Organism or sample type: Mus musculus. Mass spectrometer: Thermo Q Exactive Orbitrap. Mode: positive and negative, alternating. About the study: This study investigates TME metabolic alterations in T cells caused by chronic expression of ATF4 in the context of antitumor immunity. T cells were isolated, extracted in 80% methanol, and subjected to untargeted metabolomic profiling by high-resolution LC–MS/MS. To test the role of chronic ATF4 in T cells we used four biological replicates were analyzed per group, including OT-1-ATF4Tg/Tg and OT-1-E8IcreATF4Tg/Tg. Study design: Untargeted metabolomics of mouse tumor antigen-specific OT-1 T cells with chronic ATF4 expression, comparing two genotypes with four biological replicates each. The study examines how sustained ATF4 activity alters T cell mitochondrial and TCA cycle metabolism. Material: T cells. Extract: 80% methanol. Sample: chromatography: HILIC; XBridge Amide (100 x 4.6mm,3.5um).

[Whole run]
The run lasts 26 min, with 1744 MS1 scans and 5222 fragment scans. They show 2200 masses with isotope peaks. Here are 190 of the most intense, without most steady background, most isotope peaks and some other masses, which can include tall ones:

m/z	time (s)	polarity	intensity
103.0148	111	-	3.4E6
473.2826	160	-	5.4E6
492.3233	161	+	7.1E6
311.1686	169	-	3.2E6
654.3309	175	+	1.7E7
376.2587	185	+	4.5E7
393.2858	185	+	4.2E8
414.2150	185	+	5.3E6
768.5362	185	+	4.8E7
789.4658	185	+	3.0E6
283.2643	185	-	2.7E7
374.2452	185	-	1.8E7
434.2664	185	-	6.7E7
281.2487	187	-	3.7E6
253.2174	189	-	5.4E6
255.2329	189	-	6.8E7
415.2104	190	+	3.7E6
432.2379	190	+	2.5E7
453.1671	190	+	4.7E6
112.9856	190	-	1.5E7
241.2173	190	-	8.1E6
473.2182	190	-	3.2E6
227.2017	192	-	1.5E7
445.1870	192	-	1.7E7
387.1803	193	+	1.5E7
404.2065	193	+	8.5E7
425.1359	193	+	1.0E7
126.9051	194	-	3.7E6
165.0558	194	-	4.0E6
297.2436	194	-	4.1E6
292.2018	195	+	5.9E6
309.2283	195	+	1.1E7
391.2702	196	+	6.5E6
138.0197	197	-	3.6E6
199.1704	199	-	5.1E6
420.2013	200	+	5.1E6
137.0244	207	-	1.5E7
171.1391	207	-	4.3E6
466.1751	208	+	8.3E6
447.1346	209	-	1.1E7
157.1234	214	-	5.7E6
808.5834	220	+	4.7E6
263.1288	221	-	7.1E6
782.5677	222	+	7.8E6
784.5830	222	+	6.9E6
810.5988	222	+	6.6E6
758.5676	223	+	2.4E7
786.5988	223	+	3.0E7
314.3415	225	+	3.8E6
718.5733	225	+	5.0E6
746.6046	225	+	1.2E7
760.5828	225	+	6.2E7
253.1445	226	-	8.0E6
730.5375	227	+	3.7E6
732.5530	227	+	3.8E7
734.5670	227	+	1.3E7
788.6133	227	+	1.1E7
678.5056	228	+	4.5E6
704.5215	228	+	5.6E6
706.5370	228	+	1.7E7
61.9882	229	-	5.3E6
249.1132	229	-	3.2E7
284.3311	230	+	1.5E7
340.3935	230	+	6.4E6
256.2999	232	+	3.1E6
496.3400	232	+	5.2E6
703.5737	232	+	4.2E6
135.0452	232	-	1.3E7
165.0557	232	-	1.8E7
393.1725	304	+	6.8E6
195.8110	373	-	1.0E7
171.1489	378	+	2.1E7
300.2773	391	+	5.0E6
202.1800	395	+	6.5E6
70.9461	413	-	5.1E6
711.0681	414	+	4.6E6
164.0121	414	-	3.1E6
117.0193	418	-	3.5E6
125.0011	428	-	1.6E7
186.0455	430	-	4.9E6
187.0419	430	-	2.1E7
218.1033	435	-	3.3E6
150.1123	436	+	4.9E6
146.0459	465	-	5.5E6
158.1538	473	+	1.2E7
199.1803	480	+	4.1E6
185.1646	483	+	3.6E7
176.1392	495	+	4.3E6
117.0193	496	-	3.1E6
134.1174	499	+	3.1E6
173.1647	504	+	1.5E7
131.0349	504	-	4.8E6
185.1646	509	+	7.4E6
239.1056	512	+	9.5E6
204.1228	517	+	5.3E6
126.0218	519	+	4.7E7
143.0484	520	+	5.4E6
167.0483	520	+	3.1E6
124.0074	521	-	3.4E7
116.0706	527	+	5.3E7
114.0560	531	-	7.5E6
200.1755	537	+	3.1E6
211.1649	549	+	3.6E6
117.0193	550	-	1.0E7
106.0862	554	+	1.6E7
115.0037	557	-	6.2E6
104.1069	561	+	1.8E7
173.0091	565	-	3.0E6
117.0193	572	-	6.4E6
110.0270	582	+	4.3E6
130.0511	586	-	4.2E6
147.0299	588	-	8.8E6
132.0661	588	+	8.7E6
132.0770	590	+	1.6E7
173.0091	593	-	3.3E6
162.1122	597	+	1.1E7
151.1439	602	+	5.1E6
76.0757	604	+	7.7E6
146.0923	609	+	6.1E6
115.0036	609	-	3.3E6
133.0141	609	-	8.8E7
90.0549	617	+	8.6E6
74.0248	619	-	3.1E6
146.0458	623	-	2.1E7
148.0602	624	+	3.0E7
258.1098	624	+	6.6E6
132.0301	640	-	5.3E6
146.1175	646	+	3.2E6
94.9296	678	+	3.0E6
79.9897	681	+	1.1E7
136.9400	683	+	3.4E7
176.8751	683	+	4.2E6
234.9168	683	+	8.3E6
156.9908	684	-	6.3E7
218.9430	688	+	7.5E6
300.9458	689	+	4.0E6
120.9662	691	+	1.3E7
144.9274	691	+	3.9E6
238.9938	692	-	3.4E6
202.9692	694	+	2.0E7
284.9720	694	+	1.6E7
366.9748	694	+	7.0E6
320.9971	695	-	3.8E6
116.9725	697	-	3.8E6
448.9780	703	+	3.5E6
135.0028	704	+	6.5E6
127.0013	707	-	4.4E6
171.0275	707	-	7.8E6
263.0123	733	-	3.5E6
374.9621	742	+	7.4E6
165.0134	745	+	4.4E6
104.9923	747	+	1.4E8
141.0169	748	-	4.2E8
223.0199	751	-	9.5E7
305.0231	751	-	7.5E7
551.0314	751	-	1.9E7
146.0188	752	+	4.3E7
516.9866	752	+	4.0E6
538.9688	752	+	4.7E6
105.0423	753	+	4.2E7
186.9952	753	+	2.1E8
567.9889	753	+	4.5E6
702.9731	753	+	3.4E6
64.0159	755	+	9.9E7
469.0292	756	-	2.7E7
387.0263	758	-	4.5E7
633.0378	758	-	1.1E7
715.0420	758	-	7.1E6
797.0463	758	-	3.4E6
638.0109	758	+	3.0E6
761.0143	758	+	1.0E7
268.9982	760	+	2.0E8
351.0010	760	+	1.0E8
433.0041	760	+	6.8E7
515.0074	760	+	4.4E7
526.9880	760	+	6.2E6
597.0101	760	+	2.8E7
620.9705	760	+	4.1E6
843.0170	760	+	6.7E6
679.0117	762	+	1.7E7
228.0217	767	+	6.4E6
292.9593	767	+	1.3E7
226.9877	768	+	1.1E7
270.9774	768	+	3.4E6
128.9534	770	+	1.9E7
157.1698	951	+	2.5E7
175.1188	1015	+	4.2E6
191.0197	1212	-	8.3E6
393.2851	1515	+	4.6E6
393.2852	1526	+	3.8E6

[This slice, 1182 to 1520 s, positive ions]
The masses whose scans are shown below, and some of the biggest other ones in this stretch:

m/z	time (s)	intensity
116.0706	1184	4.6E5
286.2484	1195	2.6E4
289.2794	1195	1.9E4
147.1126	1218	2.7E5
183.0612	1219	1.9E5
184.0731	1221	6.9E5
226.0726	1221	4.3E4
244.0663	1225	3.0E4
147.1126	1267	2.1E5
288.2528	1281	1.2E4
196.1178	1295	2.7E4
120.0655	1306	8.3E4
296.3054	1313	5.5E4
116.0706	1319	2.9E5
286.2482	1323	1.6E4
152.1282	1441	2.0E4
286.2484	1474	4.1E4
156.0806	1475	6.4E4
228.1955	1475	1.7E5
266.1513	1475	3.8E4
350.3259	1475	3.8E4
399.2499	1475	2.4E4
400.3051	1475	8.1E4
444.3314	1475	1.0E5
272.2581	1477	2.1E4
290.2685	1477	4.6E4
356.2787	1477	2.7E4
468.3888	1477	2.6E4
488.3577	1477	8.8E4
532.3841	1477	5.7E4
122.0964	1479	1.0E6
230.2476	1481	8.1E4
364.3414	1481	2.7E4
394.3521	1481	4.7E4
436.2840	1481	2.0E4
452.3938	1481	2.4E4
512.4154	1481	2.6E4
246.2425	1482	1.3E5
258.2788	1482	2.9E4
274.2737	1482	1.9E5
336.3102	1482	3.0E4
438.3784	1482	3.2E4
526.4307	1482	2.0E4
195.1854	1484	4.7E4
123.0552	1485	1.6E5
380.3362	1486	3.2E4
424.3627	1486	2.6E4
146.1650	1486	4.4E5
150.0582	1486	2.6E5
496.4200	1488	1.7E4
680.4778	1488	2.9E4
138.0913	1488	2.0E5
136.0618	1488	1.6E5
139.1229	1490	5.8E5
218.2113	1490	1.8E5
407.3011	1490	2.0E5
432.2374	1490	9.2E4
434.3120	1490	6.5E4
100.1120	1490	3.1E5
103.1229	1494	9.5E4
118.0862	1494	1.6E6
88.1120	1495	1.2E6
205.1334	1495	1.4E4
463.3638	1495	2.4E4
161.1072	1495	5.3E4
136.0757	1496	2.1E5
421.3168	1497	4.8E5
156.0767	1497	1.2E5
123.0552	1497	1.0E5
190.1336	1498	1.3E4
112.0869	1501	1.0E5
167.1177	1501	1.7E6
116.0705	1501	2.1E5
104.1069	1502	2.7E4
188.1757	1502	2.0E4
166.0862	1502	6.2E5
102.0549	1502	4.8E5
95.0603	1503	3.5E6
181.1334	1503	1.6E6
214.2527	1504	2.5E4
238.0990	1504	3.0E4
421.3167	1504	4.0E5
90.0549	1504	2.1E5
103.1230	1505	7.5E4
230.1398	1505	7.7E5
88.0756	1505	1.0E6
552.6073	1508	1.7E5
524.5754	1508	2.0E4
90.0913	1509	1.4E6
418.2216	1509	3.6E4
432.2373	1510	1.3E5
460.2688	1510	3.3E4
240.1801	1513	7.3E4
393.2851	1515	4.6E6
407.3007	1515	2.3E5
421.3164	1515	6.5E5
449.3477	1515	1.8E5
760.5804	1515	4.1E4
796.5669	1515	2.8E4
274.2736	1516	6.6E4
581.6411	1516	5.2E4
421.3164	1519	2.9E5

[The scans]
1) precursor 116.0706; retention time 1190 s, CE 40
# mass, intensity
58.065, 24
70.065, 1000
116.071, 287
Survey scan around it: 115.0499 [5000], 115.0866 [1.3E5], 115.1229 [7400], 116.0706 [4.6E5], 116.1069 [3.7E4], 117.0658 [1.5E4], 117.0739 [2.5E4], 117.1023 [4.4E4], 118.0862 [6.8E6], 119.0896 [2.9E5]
Best structure, with high confidence: Proline, O=C(O)C1CCCN1 (C5H9NO2, [M+H]+). Confidence 0.92. Likely class: Carboxylic acids and derivatives.
Possible structures for C5H9NO2 [M+H]+ (probability): Proline, O=C(O)C1CCCN1, p=0.92 | not listed, p=0.08

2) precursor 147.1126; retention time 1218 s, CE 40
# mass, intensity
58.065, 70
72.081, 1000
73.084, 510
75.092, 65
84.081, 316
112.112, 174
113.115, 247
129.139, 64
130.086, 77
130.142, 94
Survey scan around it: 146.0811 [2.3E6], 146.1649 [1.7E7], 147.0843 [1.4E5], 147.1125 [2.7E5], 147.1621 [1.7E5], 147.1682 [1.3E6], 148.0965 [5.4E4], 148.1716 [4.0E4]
The ion is C6H15N2O2+. Confidence 1.00.

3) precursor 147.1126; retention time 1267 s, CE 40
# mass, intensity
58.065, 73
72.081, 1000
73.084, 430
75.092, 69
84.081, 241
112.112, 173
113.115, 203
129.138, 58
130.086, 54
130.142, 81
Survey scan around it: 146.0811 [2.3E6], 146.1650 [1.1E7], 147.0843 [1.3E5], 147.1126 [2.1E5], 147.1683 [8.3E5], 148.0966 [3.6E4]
The ion is C6H15N2O2+. Confidence 1.00.

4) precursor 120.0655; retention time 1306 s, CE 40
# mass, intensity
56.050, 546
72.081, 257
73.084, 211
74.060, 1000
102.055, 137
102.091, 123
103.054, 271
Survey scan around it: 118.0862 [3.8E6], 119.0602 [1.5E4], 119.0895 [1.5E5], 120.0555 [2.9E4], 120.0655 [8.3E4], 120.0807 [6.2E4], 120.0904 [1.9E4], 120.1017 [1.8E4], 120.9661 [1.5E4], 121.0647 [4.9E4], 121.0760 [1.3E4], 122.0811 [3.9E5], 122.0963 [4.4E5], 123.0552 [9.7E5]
The precursor loses H2O (water) to 102.055, CH2O2 (formic acid (or H2O + CO)) to 74.060. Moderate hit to threonine, CC(O)C(N)C(=O)O; C4H9NO3 as [M+H]+. The formula is firmer than the structure. Alternative with the same formula: Homoserine (NC(CCO)C(=O)O).

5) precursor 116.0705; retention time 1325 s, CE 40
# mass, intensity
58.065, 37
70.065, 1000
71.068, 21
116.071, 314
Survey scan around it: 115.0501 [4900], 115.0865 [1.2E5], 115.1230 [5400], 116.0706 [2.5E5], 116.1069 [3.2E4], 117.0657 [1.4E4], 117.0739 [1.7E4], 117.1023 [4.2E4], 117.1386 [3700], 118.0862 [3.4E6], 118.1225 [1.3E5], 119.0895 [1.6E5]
Best structure, with high confidence: Proline, O=C(O)C1CCCN1 (C5H9NO2, [M+H]+). Confidence 0.91. Likely class: Carboxylic acids and derivatives.
Possible structures for C5H9NO2 [M+H]+ (probability): Proline, O=C(O)C1CCCN1, p=0.91 | not listed, p=0.09

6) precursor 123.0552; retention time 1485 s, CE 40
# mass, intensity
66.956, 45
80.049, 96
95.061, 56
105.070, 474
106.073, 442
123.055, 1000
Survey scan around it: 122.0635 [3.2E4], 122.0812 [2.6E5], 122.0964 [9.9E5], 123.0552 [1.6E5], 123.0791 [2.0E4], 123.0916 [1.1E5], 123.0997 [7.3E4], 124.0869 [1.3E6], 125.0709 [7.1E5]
Ion formula probably C6H7N2O+. The spectrum may be mixed.

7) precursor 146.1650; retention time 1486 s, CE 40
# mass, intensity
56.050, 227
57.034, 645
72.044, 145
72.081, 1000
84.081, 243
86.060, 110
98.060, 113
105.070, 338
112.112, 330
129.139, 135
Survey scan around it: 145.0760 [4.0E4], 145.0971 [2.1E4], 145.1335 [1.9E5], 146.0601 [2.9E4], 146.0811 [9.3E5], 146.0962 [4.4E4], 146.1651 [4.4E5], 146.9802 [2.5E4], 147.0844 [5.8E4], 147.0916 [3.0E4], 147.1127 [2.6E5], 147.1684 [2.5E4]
Assigned product ions: 129.139 C7H17N2+, 72.081 C4H10N+, 56.050 C3H6N+. C7H20N3+; most likely C7H19N3 as [M+H]+. No structure assigned. The spectrum may be mixed.

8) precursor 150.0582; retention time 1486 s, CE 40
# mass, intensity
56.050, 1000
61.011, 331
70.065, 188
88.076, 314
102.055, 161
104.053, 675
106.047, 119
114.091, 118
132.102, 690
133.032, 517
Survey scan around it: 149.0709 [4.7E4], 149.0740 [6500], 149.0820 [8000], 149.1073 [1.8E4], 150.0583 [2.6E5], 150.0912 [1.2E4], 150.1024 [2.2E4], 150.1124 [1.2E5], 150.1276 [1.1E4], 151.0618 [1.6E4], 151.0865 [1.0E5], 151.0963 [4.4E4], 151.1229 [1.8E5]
Peaks explained: 133.032 C5H9O2S+, 104.053 C4H10NS+, 88.076 C4H10NO+, 70.065 C4H8N+, 61.011 C2H5S+, 56.050 C3H6N+. [M+H]+ of C5H11NO2S, probably Methionine, CSCCC(N)C(=O)O. Confidence 0.81.
Possible structures for C5H11NO2S [M+H]+ (probability): Methionine, CSCCC(N)C(=O)O, p=0.81 | not listed, p=0.19

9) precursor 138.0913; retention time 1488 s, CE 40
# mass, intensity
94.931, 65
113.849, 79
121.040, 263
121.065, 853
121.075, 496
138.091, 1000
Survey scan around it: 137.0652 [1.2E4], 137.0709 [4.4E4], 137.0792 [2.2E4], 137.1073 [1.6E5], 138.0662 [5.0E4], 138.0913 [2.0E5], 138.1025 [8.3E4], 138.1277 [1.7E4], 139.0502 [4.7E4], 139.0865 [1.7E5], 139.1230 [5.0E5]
The ion is C8H12NO+. Confidence 0.96.

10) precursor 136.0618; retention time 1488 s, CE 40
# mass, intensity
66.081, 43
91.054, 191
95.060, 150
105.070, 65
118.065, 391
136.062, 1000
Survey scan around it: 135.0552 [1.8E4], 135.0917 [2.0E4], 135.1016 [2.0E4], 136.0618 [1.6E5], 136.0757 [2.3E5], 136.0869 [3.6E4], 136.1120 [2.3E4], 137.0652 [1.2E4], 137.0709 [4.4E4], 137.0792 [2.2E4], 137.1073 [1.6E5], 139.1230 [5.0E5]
Ion formula probably C5H6N5+. This scan alone may not settle the call. The spectrum may be mixed.

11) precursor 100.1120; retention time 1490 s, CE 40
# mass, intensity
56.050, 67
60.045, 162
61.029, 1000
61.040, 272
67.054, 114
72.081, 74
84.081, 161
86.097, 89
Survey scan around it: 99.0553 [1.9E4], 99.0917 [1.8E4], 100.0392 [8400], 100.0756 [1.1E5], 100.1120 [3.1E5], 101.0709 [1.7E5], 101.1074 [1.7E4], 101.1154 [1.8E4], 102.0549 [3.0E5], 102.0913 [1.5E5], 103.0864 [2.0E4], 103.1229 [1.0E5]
Assigned ions: 86.097 C5H12N+, 84.081 C5H10N+, 72.081 C4H10N+, 56.050 C3H6N+. Ion formula probably C6H14N+. Much of the strong signal is not assigned to this ion.

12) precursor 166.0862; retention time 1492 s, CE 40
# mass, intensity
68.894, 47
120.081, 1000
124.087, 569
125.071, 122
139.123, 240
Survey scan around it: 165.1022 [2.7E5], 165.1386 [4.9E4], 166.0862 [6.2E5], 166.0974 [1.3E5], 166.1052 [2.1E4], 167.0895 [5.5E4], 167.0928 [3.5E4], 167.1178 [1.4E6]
C9H12NO2+; most likely C9H11NO2 as [M+H]+. No structure assigned. Confidence 0.78.
Possible structures for C9H11NO2 [M+H]+ (probability): Phenylalanine, NC(Cc1ccccc1)C(=O)O, p=0.30 | not listed, p=0.70

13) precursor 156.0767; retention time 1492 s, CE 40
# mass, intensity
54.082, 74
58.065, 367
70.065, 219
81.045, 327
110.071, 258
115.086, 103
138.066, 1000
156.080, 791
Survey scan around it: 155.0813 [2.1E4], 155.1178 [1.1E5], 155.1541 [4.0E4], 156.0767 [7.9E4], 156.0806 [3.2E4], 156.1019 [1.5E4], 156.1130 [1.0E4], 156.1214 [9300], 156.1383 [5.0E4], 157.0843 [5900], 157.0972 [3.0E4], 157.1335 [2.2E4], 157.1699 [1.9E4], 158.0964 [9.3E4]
Tentative formulas, best first: C6H10N3O2+, score 0.95. If right, neutral C6H9N3O2, [M+H]+. Neutral losses: H2O to 138.066, C2H5NO2 to 81.045. Low-mass fragments fit 138.066 C6H8N3O+, 110.071 C5H8N3+, 81.045 C4H5N2+, 70.065 C4H8N+, 58.065 C3H8N+. Often a marker: 110.071 (histidine immonium), 70.065 (proline immonium); isomers are possible. The spectrum may be mixed.

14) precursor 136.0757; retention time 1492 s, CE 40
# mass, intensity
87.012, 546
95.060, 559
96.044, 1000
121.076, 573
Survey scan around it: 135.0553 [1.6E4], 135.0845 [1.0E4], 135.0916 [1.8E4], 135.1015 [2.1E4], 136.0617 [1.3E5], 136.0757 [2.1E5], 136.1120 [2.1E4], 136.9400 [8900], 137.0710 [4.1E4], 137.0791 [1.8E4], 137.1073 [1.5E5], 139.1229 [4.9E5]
Ion formula probably C8H10NO+. Much of the strong signal is not assigned to this ion.

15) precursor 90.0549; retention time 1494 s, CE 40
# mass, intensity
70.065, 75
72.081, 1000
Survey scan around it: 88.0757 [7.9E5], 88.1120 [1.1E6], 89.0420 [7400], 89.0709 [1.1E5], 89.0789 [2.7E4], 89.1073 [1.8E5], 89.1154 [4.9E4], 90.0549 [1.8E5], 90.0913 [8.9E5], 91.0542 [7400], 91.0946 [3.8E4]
The ion is C3H8NO2+. Much of the strong signal is not assigned to this ion. The spectrum may be mixed.

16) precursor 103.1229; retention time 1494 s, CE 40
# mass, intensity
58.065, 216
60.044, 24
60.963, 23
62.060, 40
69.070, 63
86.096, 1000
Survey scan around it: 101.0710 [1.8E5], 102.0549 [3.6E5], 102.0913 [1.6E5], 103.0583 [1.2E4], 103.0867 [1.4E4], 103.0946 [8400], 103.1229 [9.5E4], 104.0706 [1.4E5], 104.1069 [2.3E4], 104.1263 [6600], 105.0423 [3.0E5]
[M+H]+ of C5H14N2, probably Cadaverine, NCCCCCN. Confidence 0.75. Likely class: Organonitrogen compounds.
Possible structures for C5H14N2 [M+H]+ (probability): Cadaverine, NCCCCCN, p=0.75 | not listed, p=0.25

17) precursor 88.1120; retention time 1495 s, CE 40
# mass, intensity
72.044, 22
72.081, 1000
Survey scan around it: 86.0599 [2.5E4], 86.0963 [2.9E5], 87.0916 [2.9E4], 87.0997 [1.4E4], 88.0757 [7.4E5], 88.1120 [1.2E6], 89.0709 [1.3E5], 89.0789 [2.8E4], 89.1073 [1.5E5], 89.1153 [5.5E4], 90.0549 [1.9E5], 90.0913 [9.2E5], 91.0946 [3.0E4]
The ion is C5H14N+. Confidence 1.00. Likely class: Organonitrogen compounds.
Possible structures for C5H13N [M+H]+ (probability): N,N-Dimethylisopropylamine, CC(C)N(C)C, p=0.10 | N,N-dimethylpropan-1-amine, CCCN(C)C, p=0.05 | not listed, p=0.85

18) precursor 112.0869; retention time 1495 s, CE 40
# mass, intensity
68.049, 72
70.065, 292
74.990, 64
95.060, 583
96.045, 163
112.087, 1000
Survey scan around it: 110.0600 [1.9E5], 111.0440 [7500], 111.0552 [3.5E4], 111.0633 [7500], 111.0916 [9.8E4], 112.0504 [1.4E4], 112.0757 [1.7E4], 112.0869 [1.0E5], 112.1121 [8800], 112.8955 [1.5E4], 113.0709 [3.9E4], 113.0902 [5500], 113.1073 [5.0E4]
Assigned ions: 95.060 C5H7N2+, 70.065 C4H8N+, 68.049 C4H6N+. C5H10N3+; most likely C5H9N3 as [M+H]+. No structure assigned. Confidence 0.87.
Possible structures for C5H9N3 [M+H]+ (probability): 2,5-dihydropyrrole-1-carboximidamide, N=C(N)N1CC=CC1, p=0.18 | not listed, p=0.82

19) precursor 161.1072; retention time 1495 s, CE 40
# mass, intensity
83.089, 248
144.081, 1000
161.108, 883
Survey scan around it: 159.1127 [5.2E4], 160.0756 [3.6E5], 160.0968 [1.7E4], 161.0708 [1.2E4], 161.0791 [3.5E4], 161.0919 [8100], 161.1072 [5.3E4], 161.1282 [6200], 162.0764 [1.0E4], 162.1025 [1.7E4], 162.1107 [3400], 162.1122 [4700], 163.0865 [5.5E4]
C10H13N2+; most likely C10H12N2 as [M+H]+. No structure assigned. Confidence 0.73. Likely class: Indoles and derivatives. This scan alone may not settle the call. The spectrum may be mixed.
Possible structures for C10H12N2 [M+H]+ (probability): Tryptamine, NCCc1c[nH]c2ccccc12, p=0.27 | Anatabine, C1=CCC(c2cccnc2)NC1, p=0.06 | 1-(3H-indol-6-yl)ethanamine, CC(N)c1ccc2c(c1)N=CC2, p=0.06 | not listed, p=0.61

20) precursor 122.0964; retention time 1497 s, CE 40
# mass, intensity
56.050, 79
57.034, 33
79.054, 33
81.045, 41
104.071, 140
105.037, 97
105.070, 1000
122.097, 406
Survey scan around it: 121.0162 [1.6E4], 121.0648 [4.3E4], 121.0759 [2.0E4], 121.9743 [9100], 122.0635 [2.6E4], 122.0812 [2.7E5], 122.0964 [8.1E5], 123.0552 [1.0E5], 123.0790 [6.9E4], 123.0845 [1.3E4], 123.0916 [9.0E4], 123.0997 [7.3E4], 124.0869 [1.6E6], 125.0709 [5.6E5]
Fragment formulas: 105.070 C8H9+, 56.050 C3H6N+. The ion is C8H12N+. Confidence 1.00.

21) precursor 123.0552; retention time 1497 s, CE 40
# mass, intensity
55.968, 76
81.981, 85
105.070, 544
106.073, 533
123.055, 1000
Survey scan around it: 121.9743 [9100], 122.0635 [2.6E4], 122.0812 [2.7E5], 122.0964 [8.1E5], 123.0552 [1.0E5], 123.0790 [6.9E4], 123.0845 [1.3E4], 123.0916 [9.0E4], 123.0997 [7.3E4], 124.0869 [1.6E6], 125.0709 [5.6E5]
Ion formula probably C6H7N2O+. This scan alone may not settle the call. The spectrum may be mixed.

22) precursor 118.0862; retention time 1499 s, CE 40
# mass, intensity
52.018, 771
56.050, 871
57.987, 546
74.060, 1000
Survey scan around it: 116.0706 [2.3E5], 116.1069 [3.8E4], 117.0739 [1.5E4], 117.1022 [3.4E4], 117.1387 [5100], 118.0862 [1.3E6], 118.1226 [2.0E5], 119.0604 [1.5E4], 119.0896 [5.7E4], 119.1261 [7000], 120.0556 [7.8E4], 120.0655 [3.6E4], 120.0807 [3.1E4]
Fragments: 74.060 C3H8NO+, 56.050 C3H6N+, 52.018 C3H2N+. The ion is C5H12NO2+. Confidence 0.99.

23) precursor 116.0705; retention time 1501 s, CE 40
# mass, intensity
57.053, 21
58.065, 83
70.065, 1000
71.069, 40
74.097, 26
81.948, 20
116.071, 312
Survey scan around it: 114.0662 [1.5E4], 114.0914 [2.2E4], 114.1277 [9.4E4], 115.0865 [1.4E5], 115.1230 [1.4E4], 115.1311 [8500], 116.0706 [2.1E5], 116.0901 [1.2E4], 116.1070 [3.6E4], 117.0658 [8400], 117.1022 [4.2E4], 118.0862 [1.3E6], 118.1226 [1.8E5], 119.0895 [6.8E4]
Fragments: 70.065 C4H8N+, 58.065 C3H8N+. Best structure, with high confidence: Proline, O=C(O)C1CCCN1 (C5H9NO2, [M+H]+). Confidence 0.90.
Possible structures for C5H9NO2 [M+H]+ (probability): Proline, O=C(O)C1CCCN1, p=0.90 | not listed, p=0.10

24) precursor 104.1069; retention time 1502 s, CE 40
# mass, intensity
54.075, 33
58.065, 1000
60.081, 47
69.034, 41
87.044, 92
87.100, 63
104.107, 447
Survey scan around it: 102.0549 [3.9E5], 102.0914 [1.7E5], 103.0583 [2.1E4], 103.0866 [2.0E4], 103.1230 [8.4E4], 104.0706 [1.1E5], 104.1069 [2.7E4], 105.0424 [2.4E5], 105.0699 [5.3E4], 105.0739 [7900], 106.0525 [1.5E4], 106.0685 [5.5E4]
The ion is C5H14NO+. Confidence 1.00. Likely class: Organonitrogen compounds.

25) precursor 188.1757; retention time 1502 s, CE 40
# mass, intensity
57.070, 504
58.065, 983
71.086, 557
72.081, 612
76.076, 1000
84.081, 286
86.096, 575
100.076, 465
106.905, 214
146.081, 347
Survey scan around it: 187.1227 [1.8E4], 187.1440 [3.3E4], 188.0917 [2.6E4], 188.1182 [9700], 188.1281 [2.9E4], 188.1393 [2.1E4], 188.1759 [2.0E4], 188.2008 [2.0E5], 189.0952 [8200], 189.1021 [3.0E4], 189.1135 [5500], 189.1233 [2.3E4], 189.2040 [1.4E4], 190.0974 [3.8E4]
Assigned ions: 76.076 C3H10NO+, 72.081 C4H10N+, 58.065 C3H8N+. The ion is C9H22N3O+. Confidence 1.00.

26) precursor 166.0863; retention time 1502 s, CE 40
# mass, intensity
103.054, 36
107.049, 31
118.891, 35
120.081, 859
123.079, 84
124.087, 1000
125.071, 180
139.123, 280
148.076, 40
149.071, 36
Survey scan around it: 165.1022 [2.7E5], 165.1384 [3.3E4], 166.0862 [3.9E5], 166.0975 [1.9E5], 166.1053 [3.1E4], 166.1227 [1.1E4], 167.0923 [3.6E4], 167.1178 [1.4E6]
[M+H]+ of C9H11NO2, probably Phenylalanine, NC(Cc1ccccc1)C(=O)O.

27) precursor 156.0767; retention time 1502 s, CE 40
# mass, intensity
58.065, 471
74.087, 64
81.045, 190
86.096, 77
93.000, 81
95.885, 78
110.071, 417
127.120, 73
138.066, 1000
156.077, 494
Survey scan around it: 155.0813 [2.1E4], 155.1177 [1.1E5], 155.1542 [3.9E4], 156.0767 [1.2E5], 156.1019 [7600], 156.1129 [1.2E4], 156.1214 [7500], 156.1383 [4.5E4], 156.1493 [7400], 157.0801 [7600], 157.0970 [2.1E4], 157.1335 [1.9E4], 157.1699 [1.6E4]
C6H10N3O2+; most likely C6H9N3O2 as [M+H]+. No structure assigned. Confidence 0.92.

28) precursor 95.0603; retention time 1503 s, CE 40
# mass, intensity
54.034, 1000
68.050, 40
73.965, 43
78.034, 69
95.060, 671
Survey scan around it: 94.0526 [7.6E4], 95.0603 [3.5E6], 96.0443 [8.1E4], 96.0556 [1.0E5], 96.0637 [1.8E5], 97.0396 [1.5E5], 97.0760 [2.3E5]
The ion is C5H7N2+. Confidence 1.00.

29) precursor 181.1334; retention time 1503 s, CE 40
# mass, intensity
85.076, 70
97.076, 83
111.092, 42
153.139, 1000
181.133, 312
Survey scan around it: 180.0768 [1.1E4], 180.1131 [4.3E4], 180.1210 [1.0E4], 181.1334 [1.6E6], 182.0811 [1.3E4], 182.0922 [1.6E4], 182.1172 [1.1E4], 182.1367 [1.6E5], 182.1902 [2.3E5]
The ion is C10H17N2O+. Confidence 0.99.

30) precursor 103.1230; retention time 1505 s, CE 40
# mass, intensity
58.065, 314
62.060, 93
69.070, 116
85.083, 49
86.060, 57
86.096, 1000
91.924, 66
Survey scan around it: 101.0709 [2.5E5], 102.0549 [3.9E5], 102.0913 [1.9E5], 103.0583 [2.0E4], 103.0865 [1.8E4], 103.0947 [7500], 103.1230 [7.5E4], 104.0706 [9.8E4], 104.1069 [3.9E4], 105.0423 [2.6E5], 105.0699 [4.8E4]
[M+H]+ of C5H14N2, probably Cadaverine, NCCCCCN. Confidence 0.74. Likely class: Organonitrogen compounds.
Possible structures for C5H14N2 [M+H]+ (probability): Cadaverine, NCCCCCN, p=0.74 | not listed, p=0.26

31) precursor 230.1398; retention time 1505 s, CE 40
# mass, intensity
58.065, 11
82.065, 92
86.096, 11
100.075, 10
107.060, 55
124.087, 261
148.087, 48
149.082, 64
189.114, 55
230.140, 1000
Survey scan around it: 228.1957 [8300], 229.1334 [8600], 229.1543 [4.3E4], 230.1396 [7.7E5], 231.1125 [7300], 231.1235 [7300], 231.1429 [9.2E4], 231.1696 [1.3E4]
The ion is C12H16N5+. Confidence 0.94. Likely class: Diazines.

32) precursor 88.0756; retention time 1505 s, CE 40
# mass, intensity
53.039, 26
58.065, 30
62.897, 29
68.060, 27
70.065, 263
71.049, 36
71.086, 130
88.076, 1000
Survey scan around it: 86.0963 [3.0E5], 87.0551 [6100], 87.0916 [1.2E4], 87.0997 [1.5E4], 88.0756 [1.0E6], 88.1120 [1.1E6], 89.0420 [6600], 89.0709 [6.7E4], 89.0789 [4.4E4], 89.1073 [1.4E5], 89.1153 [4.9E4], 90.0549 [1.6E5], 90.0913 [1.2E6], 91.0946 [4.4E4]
Assigned product ions: 71.049 C4H7O+, 70.065 C4H8N+, 58.065 C3H8N+, 53.039 C4H5+. C4H10NO+; most likely C4H9NO as [M+H]+. No structure assigned. Confidence 0.97.

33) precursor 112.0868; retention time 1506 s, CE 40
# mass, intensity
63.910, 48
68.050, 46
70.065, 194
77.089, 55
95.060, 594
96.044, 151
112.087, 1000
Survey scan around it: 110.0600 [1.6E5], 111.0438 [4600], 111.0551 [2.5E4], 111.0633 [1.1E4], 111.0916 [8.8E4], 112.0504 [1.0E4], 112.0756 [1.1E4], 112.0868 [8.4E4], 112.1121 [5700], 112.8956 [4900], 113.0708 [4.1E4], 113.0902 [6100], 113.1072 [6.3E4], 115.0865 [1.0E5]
C5H10N3+; most likely C5H9N3 as [M+H]+. No structure assigned. Confidence 0.71.
Possible structures for C5H9N3 [M+H]+ (probability): 2,5-dihydropyrrole-1-carboximidamide, N=C(N)N1CC=CC1, p=0.17 | 5-imino-3,4-dihydro-2H-pyridin-6-amine, N=C1CCCN=C1N, p=0.06 | not listed, p=0.77

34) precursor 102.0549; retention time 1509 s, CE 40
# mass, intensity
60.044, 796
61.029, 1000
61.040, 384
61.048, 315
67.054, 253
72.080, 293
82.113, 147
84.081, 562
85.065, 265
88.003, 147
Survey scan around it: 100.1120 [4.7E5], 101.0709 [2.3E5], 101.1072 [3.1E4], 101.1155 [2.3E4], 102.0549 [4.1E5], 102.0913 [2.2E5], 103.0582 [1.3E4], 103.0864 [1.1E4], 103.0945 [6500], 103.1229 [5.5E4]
Peaks explained: 61.029 C2H5O2+, 60.044 C2H6NO+. The ion is C4H8NO2+. Possibly formed in the source. Much of the strong signal is not assigned to this ion.

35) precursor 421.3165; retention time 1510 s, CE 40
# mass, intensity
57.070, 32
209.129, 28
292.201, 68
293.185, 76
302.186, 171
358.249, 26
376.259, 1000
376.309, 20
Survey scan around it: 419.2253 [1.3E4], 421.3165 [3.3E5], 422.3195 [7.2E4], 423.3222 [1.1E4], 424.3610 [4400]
Tentative formulas, best first: C23H41N4O3+, score 0.38. Neutral losses: C2H7N to 376.259.

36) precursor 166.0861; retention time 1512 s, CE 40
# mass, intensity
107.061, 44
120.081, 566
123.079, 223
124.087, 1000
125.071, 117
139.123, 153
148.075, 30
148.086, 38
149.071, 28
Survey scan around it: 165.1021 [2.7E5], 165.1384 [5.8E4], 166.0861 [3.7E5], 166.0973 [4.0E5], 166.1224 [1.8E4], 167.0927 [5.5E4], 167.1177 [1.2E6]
[M+H]+ of C9H11NO2, probably Phenylalanine, NC(Cc1ccccc1)C(=O)O. The spectrum may be mixed.

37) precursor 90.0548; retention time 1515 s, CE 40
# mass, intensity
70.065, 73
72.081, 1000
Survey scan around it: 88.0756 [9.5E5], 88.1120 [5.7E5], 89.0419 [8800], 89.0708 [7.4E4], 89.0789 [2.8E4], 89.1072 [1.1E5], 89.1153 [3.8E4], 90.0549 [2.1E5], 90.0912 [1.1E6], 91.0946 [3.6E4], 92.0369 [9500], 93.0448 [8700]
The ion is C3H8NO2+. Much of the strong signal is not assigned to this ion. The spectrum may be mixed.

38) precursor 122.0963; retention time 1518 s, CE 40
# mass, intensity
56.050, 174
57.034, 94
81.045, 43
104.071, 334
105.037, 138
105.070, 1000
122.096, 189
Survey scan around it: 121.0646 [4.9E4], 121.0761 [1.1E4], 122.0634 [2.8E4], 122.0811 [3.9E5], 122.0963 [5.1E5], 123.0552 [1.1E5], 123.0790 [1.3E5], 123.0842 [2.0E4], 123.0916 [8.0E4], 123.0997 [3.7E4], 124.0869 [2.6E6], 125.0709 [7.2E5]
C8H12N+; most likely C8H11N as [M+H]+. No structure assigned. Confidence 0.87. Likely class: Benzene and substituted derivatives.
Possible structures for C8H11N [M+H]+ (probability): Phenethylamine, NCCc1ccccc1, p=0.27 | 2,6-Xylidine, Cc1cccc(C)c1N, p=0.04 | not listed, p=0.69

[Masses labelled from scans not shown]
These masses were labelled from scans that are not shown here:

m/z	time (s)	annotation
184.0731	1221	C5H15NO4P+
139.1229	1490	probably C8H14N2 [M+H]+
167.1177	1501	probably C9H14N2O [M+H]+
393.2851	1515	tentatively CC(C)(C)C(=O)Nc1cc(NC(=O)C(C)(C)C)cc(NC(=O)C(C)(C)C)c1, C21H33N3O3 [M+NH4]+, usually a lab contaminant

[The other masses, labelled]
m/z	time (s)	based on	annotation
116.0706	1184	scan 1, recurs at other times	Proline, C5H9NO2 [M+H]+ (perhaps background, or a peak's tail)
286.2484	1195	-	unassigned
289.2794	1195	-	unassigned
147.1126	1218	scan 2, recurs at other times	C6H15N2O2+ (perhaps background, or a peak's tail)
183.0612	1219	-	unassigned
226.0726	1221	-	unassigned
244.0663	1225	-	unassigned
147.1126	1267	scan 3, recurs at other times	C6H15N2O2+ (perhaps background, or a peak's tail)
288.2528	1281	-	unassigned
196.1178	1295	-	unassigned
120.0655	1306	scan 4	tentatively threonine or an isomer, C4H9NO3 [M+H]+
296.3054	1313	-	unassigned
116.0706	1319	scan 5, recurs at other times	Proline, C5H9NO2 [M+H]+ (perhaps background, or a peak's tail)
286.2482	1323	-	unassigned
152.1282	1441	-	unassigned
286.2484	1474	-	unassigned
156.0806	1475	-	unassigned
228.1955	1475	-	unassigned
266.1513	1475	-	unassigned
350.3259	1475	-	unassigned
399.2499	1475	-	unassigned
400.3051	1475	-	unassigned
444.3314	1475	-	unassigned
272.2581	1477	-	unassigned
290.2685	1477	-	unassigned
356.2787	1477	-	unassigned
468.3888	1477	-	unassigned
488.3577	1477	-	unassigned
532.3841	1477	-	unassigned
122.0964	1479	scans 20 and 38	probably C8H11N [M+H]+
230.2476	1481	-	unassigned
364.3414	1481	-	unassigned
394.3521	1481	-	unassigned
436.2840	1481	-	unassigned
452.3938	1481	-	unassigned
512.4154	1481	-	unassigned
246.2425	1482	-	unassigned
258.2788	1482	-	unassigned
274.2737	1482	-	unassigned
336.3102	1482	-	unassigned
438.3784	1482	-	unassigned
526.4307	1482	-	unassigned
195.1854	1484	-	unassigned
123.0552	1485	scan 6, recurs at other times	tentatively C6H7N2O+ (the spectrum may be mixed) (perhaps background, or a peak's tail)
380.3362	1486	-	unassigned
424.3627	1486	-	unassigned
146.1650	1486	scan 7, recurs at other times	probably C7H19N3 [M+H]+ (the spectrum may be mixed) (perhaps background, or a peak's tail)
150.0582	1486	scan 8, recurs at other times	likely Methionine, C5H11NO2S [M+H]+ (perhaps background, or a peak's tail)
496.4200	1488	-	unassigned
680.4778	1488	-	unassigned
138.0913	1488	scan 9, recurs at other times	C8H12NO+ (perhaps background, or a peak's tail)
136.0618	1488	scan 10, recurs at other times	tentatively C5H6N5+ (the spectrum may be mixed) (perhaps background, or a peak's tail)
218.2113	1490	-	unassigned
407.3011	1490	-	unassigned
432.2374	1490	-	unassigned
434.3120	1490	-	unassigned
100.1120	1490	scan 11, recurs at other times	tentatively C6H14N+ (the spectrum may be mixed) (perhaps background, or a peak's tail)
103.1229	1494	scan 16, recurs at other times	likely Cadaverine, C5H14N2 [M+H]+ (perhaps background, or a peak's tail)
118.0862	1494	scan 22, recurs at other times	C5H12NO2+ (perhaps background, or a peak's tail)
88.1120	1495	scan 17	C5H14N+
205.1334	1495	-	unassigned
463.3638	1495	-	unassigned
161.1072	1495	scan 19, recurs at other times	probably C10H12N2 [M+H]+ (the spectrum may be mixed) (perhaps background, or a peak's tail)
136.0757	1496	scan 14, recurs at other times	tentatively C8H10NO+ (the spectrum may be mixed) (perhaps background, or a peak's tail)
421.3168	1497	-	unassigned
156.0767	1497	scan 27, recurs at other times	probably C6H9N3O2 [M+H]+ (perhaps background, or a peak's tail)
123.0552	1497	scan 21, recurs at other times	tentatively C6H7N2O+ (the spectrum may be mixed) (perhaps background, or a peak's tail)
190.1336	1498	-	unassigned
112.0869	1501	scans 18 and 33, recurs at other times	probably C5H9N3 [M+H]+ (perhaps background, or a peak's tail)
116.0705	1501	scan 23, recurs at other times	Proline, C5H9NO2 [M+H]+ (perhaps background, or a peak's tail)
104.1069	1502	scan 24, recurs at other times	C5H14NO+ (perhaps background, or a peak's tail)
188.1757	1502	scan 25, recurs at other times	C9H22N3O+ (perhaps background, or a peak's tail)
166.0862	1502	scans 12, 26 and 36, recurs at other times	likely Phenylalanine, C9H11NO2 [M+H]+ (perhaps background, or a peak's tail)
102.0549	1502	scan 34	probably C4H8NO2+ (the spectrum may be mixed)
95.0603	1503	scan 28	C5H7N2+
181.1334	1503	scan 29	C10H17N2O+
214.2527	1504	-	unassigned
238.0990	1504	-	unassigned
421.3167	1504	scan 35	unassigned
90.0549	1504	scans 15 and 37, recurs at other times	probably C3H8NO2+ (the spectrum may be mixed) (perhaps background, or a peak's tail)
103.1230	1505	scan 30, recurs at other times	likely Cadaverine, C5H14N2 [M+H]+ (perhaps background, or a peak's tail)
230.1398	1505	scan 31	C12H16N5+
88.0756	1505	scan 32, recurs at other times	probably C4H9NO [M+H]+ (perhaps background, or a peak's tail)
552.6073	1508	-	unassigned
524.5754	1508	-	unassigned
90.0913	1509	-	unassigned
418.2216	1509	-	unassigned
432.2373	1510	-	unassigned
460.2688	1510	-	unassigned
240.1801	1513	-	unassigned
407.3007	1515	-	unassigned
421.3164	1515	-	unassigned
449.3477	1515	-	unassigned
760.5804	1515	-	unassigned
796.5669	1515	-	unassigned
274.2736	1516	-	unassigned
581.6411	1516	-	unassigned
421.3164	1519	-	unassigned